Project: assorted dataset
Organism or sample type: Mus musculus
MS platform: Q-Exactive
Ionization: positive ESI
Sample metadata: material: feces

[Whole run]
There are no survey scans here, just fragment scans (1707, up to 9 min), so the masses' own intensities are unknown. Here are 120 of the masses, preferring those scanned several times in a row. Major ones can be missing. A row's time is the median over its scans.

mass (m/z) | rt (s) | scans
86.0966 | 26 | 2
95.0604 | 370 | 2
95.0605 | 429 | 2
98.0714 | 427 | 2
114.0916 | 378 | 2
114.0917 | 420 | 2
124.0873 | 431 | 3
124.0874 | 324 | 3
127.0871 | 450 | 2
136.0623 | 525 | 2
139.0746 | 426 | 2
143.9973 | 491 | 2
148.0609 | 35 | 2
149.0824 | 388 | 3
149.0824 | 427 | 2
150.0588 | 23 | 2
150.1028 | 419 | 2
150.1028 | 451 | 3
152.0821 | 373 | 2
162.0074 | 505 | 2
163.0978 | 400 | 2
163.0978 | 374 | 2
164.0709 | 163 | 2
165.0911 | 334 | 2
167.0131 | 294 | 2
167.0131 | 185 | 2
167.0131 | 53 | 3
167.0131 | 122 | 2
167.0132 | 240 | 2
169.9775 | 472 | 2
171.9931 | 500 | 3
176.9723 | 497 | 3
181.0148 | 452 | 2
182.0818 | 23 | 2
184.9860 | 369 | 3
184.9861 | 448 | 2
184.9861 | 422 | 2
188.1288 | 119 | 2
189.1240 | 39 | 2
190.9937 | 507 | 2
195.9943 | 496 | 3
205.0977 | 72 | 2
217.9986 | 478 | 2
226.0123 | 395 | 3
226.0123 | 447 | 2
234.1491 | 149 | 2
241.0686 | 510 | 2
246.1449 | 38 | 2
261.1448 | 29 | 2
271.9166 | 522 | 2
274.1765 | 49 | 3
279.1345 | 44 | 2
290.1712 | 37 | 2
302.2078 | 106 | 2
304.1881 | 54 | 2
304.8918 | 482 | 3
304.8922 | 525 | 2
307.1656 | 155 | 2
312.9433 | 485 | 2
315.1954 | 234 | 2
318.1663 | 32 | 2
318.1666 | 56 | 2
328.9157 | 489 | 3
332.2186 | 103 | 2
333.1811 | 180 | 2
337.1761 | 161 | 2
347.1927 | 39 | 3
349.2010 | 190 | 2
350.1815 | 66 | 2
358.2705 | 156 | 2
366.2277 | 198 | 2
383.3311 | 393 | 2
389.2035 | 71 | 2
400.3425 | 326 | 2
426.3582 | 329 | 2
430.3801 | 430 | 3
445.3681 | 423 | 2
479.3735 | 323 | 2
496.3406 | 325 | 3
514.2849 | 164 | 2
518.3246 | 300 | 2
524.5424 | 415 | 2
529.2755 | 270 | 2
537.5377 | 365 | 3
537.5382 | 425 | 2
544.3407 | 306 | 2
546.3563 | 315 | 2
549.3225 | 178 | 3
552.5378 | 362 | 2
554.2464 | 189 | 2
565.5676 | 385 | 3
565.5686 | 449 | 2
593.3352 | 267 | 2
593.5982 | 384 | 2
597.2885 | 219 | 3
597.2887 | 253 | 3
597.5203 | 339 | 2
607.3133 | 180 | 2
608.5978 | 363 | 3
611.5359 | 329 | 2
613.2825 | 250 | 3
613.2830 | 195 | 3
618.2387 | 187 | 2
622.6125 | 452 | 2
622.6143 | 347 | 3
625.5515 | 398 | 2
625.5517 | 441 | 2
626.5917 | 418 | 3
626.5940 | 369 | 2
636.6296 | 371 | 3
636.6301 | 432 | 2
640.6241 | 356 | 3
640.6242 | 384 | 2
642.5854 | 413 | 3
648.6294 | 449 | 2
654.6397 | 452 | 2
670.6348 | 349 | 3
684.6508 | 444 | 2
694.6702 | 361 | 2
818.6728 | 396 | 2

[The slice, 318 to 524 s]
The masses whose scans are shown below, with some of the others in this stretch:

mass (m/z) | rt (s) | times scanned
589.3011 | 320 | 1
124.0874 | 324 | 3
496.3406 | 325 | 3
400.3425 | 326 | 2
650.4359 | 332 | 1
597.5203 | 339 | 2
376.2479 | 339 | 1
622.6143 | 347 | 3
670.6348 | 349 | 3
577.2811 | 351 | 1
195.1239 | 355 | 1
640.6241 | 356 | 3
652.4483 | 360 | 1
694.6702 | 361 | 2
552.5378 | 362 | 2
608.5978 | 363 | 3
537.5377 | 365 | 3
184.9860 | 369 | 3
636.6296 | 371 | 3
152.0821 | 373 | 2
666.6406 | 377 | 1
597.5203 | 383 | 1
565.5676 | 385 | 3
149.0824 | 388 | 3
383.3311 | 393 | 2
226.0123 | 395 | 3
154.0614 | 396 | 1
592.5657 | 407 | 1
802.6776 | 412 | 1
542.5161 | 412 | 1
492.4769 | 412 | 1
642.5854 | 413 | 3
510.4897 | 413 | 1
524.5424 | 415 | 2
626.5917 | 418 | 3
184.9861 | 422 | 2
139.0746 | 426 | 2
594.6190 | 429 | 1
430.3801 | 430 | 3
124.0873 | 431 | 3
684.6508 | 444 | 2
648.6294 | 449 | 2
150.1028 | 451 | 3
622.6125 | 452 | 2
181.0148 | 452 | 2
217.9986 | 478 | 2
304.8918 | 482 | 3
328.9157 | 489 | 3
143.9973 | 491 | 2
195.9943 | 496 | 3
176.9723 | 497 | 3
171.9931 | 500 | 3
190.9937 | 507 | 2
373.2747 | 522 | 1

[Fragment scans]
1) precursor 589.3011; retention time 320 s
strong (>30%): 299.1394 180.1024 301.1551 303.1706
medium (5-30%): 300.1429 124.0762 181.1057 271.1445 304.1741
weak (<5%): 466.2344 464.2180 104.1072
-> [M+H]+ of C33H40N4O6; a weak lead is C=CC1=C(C)C(Cc2[nH]c(Cc3[nH]c(C=C4NC(=O)C(C)=C4CC)c(C)c3CCC(=O)O)c(CCC(=O)O)c2C)NC1=O or something close to it.
Peaks:
  303.1706: C17H23N2O3+
  301.1551: C17H21N2O3+
  299.1394: C17H19N2O3+
  271.1445: C16H19N2O2+
  180.1024: C10H14NO2+
  124.0762: C7H10NO+

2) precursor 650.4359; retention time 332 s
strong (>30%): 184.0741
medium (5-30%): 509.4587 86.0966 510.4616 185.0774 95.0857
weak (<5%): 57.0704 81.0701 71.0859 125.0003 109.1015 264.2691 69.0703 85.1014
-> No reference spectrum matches. Formula candidates: C33H61N3NaO8+ 0.09. Fragments with one fitting formula: 95.0857 C7H11+, 86.0966 C5H12N+.

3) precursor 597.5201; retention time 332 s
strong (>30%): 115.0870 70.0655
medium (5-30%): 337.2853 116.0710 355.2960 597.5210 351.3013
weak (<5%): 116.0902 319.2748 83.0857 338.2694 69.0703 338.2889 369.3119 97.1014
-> C35H69N2O5+; most likely C35H68N2O5 as [M+H]+. No structure assigned.
Possible structures for C35H68N2O5 [M+H]+ (probability):
  10% CCCCCCCCCCCCC(CC(=O)NC(CCCN)C(=O)O)OC(=O)CCCCCCCCCCCC(C)C (in silico)
  5% CC(C)CCCCCCCCCCCC(=O)OC(CCCCCCCCCC(C)C)CC(=O)NC(CCCN)C(=O)O (in silico)
  3% CCCCCCCCCCCCCCC(=O)OC(CCCCCCC)CCCCCCC(=O)NC(CCCN)C(=O)O
  3% 5-amino-2-(9-undecanoyloxynonadecanoylamino)pentanoic acid, CCCCCCCCCCC(=O)OC(CCCCCCCCCC)CCCCCCCC(=O)NC(CCCN)C(=O)O
  79% other
Peaks:
  597.5210: C35H69N2O5+ precursor
  355.2960: C20H39N2O3+
  351.3013: C21H39N2O2+
  337.2853: C20H37N2O2+
  319.2748: C20H35N2O+
  116.0710: C5H10NO2+
  115.0870: C5H11N2O+
  70.0655: C4H8N+

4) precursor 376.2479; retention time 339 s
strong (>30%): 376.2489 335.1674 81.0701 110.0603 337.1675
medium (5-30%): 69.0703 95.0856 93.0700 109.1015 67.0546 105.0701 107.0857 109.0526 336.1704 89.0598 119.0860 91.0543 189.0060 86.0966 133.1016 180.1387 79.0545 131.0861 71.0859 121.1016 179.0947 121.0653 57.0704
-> The ion is C22H34NO4+.
Peaks:
  376.2489: C22H34NO4+ precursor
  180.1387: C11H18NO+ (C11H16O3 lost)
  179.0947: C10H13NO2+•
  133.1016: C10H13+
  131.0861: C10H11+
  121.1016: C9H13+
  121.0653: C8H9O+
  119.0860: C9H11+
  110.0603: C6H8NO+
  109.1015: C8H13+
  109.0526: C6H7NO+•
  107.0857: C8H11+
  105.0701: C8H9+
  95.0856: C7H11+
  93.0700: C7H9+
  91.0543: C7H7+
  86.0966: C5H12N+
  81.0701: C6H9+
  79.0545: C6H7+
  71.0859: C5H11+
  69.0703: C5H9+
  67.0546: C5H7+
  57.0704: C4H9+

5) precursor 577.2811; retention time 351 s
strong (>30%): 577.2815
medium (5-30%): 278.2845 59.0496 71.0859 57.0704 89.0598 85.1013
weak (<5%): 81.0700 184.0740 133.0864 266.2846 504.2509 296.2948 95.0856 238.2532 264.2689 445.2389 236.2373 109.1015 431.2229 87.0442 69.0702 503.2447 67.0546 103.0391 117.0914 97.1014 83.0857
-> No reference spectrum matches. No formula scored well. Losses from the precursor: C5H8O4 to 445.2389, C6H10O4 to 431.2229. Fragments with one fitting formula: 133.0864 C6H13O3+, 117.0914 C6H13O2+, 109.1015 C8H13+, 103.0391 C4H7O3+, 97.1014 C7H13+, 95.0856 C7H11+, 89.0598 C4H9O2+, 87.0442 C4H7O2+, 85.1013 C6H13+, 83.0857 C6H11+, 81.0700 C6H9+, 71.0859 C5H11+, 69.0702 C5H9+, 67.0546 C5H7+, 59.0496 C3H7O+, 57.0704 C4H9+. Often a marker: 89.0598 (polyethylene glycol unit); isomers are possible.

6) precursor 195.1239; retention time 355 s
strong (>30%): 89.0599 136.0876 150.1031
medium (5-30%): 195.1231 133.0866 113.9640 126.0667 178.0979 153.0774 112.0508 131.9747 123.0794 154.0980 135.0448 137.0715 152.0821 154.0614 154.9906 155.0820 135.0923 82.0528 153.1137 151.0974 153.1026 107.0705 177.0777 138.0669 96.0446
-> Best ion formula, uncertain: C9H15N4O+. This spectrum alone may not be enough to confirm it.
Possible structures for C9H14N4O [M+H]+ (probability):
  14% N#CCCN(CCC#N)CCC(N)=O (in silico)
  86% other
Peaks:
  195.1231: C9H15N4O+ precursor
  178.0979: C9H12N3O+ (NH3 lost)
  154.0980: C7H12N3O+ (C2H3N lost)
  153.1137: C7H13N4+ (C2H2O lost)
  153.1026: C8H13N2O+ (CH2N2 lost)
  153.0774: C6H9N4O+ (C3H6 lost)
  152.0821: C7H10N3O+ (C2H5N lost)
  151.0974: C7H11N4+ (C2H4O lost)
  150.1031: C8H12N3+ (CH3NO lost)
  138.0669: C6H8N3O+ (C3H7N lost)
  137.0715: C7H9N2O+ (C2H6N2 lost)
  136.0876: C7H10N3+ (C2H5NO lost)
  135.0923: C8H11N2+ (CH4N2O lost)
  126.0667: C5H8N3O+ (C4H7N lost)
  123.0794: C6H9N3+•
  112.0508: C4H6N3O+ (C5H9N lost)
  96.0446: C5H6NO+ (C4H9N3 lost)

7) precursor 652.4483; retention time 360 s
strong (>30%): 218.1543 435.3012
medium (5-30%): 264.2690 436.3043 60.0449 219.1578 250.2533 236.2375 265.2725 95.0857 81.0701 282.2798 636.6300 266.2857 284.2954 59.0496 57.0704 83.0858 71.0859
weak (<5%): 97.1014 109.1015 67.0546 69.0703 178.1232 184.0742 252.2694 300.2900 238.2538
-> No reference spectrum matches. No formula scored well. Fragments with one fitting formula: 95.0857 C7H11+, 83.0858 C6H11+, 81.0701 C6H9+, 71.0859 C5H11+, 60.0449 C2H6NO+, 59.0496 C3H7O+, 57.0704 C4H9+.

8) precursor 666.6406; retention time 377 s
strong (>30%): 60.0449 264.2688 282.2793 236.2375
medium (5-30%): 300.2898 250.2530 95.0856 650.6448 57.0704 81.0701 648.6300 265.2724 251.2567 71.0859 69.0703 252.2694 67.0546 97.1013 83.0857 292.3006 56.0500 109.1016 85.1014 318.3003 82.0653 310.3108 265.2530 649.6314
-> C42H84NO4+; most likely C42H83NO4 as [M+H]+. No structure assigned.
Peaks:
  648.6300: C42H82NO3+ (H2O lost)
  318.3003: C18H40NO3+
  310.3108: C20H40NO+
  300.2898: C18H38NO2+
  292.3006: C20H38N+
  282.2793: C18H36NO+
  265.2530: C18H33O+
  264.2688: C18H34N+
  252.2694: C17H34N+
  250.2530: C17H32N+
  236.2375: C16H30N+
  109.1016: C8H13+
  97.1013: C7H13+
  95.0856: C7H11+
  85.1014: C6H13+
  83.0857: C6H11+
  82.0653: C5H8N+
  81.0701: C6H9+
  71.0859: C5H11+
  69.0703: C5H9+
  67.0546: C5H7+
  60.0449: C2H6NO+
  57.0704: C4H9+
  56.0500: C3H6N+

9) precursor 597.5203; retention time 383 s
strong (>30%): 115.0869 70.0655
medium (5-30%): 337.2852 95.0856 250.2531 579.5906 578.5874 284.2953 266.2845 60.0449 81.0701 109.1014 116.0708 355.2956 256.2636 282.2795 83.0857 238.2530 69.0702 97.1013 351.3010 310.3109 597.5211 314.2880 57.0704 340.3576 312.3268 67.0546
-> [M+H]+ of C35H68N2O5; a weak lead is 5-amino-2-(9-dodecanoyloxyoctadecanoylamino)pentanoic acid, CCCCCCCCCCCC(=O)OC(CCCCCCCCC)CCCCCCCC(=O)NC(CCCN)C(=O)O or something close to it.
Peaks:
  597.5211: C35H69N2O5+ precursor
  355.2956: C20H39N2O3+
  351.3010: C21H39N2O2+
  340.3576: C22H46NO+
  337.2852: C20H37N2O2+
  312.3268: C20H42NO+
  310.3109: C20H40NO+
  284.2953: C18H38NO+
  282.2795: C18H36NO+
  266.2845: C18H36N+
  256.2636: C16H34NO+
  250.2531: C17H32N+
  238.2530: C16H32N+
  116.0708: C5H10NO2+
  115.0869: C5H11N2O+
  109.1014: C8H13+
  97.1013: C7H13+
  95.0856: C7H11+
  83.0857: C6H11+
  81.0701: C6H9+
  70.0655: C4H8N+
  69.0702: C5H9+
  67.0546: C5H7+
  60.0449: C2H6NO+
  57.0704: C4H9+

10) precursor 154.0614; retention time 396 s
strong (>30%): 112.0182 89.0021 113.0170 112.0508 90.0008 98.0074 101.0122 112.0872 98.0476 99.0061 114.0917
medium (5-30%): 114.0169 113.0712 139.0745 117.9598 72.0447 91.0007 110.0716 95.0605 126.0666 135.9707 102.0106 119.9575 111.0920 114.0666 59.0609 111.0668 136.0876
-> Best ion formula, uncertain: C6H8N3O2+. Some main peaks are unassigned, so the spectrum may be mixed.

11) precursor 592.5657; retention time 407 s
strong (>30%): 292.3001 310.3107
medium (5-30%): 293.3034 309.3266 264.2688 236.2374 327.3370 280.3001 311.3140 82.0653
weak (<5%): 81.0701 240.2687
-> [M+H]+ of C38H73NO3. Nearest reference: Cer 20:1;O2/18:1; the fit is partial. Double-bond positions are not determined.
Peaks:
  310.3107: C20H40NO+
  292.3001: C20H38N+
  280.3001: C19H38N+
  264.2688: C18H34N+

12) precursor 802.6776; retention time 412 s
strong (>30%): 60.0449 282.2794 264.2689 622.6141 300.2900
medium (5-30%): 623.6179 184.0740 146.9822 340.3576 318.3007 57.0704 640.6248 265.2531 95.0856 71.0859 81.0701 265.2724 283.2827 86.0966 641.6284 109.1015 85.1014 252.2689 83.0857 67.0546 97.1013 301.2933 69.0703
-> C46H92NO9+; most likely C46H91NO9 as [M+H]+. No structure assigned.
Peaks:
  640.6248: C40H82NO4+ (C6H10O5 lost)
  622.6141: C40H80NO3+ (C6H12O6 lost)
  340.3576: C22H46NO+
  318.3007: C18H40NO3+
  300.2900: C18H38NO2+
  282.2794: C18H36NO+
  265.2531: C18H33O+
  264.2689: C18H34N+
  252.2689: C17H34N+
  109.1015: C8H13+
  97.1013: C7H13+
  95.0856: C7H11+
  86.0966: C5H12N+
  85.1014: C6H13+
  83.0857: C6H11+
  81.0701: C6H9+
  71.0859: C5H11+
  69.0703: C5H9+
  67.0546: C5H7+
  60.0449: C2H6NO+
  57.0704: C4H9+

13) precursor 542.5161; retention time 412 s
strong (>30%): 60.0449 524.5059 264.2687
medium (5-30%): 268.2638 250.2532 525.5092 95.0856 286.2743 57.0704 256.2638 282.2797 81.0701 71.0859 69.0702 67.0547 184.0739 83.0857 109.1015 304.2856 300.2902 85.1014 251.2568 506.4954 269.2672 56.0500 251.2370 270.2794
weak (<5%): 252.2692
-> C33H68NO4+; most likely C33H67NO4 as [M+H]+. No structure assigned.
Peaks:
  524.5059: C33H66NO3+ (H2O lost)
  506.4954: C33H64NO2+ (2 H2O lost)
  304.2856: C17H38NO3+
  300.2902: C18H38NO2+
  286.2743: C17H36NO2+
  282.2797: C18H36NO+
  270.2794: C17H36NO+
  268.2638: C17H34NO+
  264.2687: C18H34N+
  256.2638: C16H34NO+
  252.2692: C17H34N+
  251.2370: C17H31O+
  250.2532: C17H32N+
  109.1015: C8H13+
  95.0856: C7H11+
  85.1014: C6H13+
  83.0857: C6H11+
  81.0701: C6H9+
  71.0859: C5H11+
  69.0702: C5H9+
  67.0547: C5H7+
  60.0449: C2H6NO+
  57.0704: C4H9+
  56.0500: C3H6N+

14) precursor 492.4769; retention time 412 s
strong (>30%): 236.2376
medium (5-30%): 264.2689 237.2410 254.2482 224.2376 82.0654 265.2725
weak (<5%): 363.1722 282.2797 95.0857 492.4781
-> A weak lead: Cer 32:1;O2, C32H63NO3, [M+H-H2O]+.
Peaks:
  492.4781: C32H62NO2+ precursor
  264.2689: C18H34N+
  254.2482: C16H32NO+
  236.2376: C16H30N+
  224.2376: C15H30N+
  82.0654: C5H8N+

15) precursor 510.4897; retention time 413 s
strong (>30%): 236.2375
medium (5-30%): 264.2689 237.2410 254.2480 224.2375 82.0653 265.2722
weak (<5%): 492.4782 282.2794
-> A weak lead: Cer 32:1;O2, C32H63NO3, [M+H]+.
Peaks:
  264.2689: C18H34N+
  254.2480: C16H32NO+
  236.2375: C16H30N+
  224.2375: C15H30N+
  82.0653: C5H8N+

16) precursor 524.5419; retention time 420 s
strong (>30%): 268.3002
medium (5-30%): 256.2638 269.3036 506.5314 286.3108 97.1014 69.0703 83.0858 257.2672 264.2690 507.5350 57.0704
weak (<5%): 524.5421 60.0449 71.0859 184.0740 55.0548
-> C34H70NO2+; most likely C34H69NO2 as [M+H]+. No structure assigned.
Possible structures for C34H69NO2 [M+H]+ (probability):
  28% N-[(2S,3R)-3-hydroxyoctadecan-2-yl]hexadecanamide, CCCCCCCCCCCCCCCC(=O)NC(C)C(O)CCCCCCCCCCCCCCC
  72% other
Peaks:
  524.5421: C34H70NO2+ precursor
  506.5314: C34H68NO+ (H2O lost)
  286.3108: C18H40NO+
  268.3002: C18H38N+
  264.2690: C18H34N+
  256.2638: C16H34NO+
  97.1014: C7H13+
  83.0858: C6H11+
  69.0703: C5H9+
  60.0449: C2H6NO+
  57.0704: C4H9+

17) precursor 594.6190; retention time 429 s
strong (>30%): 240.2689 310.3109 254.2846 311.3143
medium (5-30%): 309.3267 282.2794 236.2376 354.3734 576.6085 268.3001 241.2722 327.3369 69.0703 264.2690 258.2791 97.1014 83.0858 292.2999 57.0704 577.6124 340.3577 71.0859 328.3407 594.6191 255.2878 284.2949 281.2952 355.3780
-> Formula C39H79NO2 ([M+H]+), rings plus double bonds: 1. No structure assigned.
Peaks:
  594.6191: C39H80NO2+ precursor
  576.6085: C39H78NO+ (H2O lost)
  354.3734: C23H48NO+
  340.3577: C22H46NO+
  310.3109: C20H40NO+
  292.2999: C20H38N+
  284.2949: C18H38NO+
  282.2794: C18H36NO+
  268.3001: C18H38N+
  264.2690: C18H34N+
  258.2791: C16H36NO+
  254.2846: C17H36N+
  240.2689: C16H34N+
  236.2376: C16H30N+
  97.1014: C7H13+
  83.0858: C6H11+
  71.0859: C5H11+
  69.0703: C5H9+
  57.0704: C4H9+

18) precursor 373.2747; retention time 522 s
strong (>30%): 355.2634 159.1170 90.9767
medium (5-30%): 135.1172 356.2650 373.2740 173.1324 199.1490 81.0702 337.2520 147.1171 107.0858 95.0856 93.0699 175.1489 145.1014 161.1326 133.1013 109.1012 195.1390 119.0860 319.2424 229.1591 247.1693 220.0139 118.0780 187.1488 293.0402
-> C24H37O3+; most likely C24H40O5 as [M+H-2H2O]+. No structure assigned. Likely class: Steroids and steroid derivatives.
Possible structures (probability):
  16% 3a,7k-chenodeoxy-cholic-acid, CC(CCC(=O)O)C1CCC2C3C(=O)CC4CC(O)CCC4(C)C3CCC12C as [M+H-H2O]+
  9% 3beta,6beta-Dihydroxychol-4-en-24-oic Acid, CC(CCC(=O)O)C1CCC2C3CC(O)C4=CC(O)CCC4(C)C3CCC12C as [M+H-H2O]+
  8% Muricholic acid, CC(CCC(=O)O)C1CCC2C3C(O)C(O)C4CC(O)CCC4(C)C3CCC12C as [M+H-2H2O]+
  67% other
Peaks:
  373.2740: C24H37O3+ precursor
  355.2634: C24H35O2+ (H2O lost)
  319.2424: C24H31+ (3 H2O lost)
  247.1693: C16H23O2+ (C8H14O lost)
  229.1591: C16H21O+ (C8H16O2 lost)
  199.1490: C15H19+ (C9H18O3 lost)
  195.1390: C12H19O2+ (C12H18O lost)
  187.1488: C14H19+ (C10H18O3 lost)
  175.1489: C13H19+ (C11H18O3 lost)
  173.1324: C13H17+
  161.1326: C12H17+
  159.1170: C12H15+
  147.1171: C11H15+
  145.1014: C11H13+
  135.1172: C10H15+
  133.1013: C10H13+
  119.0860: C9H11+
  109.1012: C8H13+
  107.0858: C8H11+
  95.0856: C7H11+
  93.0699: C7H9+
  81.0702: C6H9+

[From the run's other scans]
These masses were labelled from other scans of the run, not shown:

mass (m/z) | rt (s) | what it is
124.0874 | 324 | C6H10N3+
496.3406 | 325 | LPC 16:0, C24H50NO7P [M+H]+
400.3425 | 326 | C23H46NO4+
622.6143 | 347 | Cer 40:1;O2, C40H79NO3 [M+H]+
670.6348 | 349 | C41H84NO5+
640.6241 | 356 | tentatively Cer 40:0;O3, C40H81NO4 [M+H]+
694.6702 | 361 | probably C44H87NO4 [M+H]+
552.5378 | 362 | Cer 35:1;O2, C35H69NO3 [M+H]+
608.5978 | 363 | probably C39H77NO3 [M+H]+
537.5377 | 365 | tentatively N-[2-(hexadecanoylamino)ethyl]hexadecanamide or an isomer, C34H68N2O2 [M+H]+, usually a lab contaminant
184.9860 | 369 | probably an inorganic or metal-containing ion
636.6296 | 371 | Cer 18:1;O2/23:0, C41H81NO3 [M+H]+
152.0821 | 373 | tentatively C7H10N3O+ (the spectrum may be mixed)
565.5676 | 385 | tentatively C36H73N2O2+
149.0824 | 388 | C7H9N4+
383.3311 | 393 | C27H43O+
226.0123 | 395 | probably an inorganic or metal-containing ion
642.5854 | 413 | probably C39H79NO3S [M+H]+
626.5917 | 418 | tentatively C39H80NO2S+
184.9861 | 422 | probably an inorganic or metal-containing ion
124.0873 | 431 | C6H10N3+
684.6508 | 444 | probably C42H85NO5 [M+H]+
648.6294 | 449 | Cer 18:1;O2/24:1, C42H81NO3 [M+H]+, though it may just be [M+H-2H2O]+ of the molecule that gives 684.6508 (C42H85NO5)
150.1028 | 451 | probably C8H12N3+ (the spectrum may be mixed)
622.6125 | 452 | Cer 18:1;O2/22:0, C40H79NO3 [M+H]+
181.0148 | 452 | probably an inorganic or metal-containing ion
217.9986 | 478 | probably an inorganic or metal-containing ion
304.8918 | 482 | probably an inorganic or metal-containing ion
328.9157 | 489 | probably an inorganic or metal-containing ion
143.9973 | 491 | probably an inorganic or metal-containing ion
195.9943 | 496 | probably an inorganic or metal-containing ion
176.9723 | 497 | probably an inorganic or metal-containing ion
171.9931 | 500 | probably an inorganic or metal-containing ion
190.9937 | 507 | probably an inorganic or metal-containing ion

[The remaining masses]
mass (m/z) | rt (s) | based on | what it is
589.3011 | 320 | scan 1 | tentatively C=CC1=C(C)C(Cc2[nH]c(Cc3[nH]c(C=C4NC(=O)C(C)=C4CC)c(C)c3CCC(=O)O)c(CCC(=O)O)c2C)NC1=O or an isomer, C33H40N4O6 [M+H]+
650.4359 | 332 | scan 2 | not assigned
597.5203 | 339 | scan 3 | probably C35H68N2O5 [M+H]+
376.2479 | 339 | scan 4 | C22H34NO4+
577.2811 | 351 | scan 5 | not assigned
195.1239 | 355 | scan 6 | tentatively C9H15N4O+
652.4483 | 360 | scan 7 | not assigned
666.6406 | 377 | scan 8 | probably C42H83NO4 [M+H]+
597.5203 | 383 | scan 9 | tentatively 5-amino-2-(9-dodecanoyloxyoctadecanoylamino)pentanoic acid or an isomer, C35H68N2O5 [M+H]+
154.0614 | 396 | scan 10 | tentatively C6H8N3O2+ (the spectrum may be mixed)
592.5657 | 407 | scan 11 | tentatively Cer 20:1;O2/18:1 or an isomer, C38H73NO3 [M+H]+
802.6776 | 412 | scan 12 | probably C46H91NO9 [M+H]+
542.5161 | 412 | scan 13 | probably C33H67NO4 [M+H]+
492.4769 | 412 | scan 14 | tentatively Cer 32:1;O2, C32H63NO3 [M+H-H2O]+
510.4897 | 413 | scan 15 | tentatively Cer 32:1;O2, C32H63NO3 [M+H]+
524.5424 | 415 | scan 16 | probably C34H69NO2 [M+H]+
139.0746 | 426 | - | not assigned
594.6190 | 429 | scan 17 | probably C39H79NO2 [M+H]+
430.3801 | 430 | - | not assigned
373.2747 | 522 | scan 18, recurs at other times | probably C24H40O5 [M+H-2H2O]+ (perhaps background, or a peak's tail)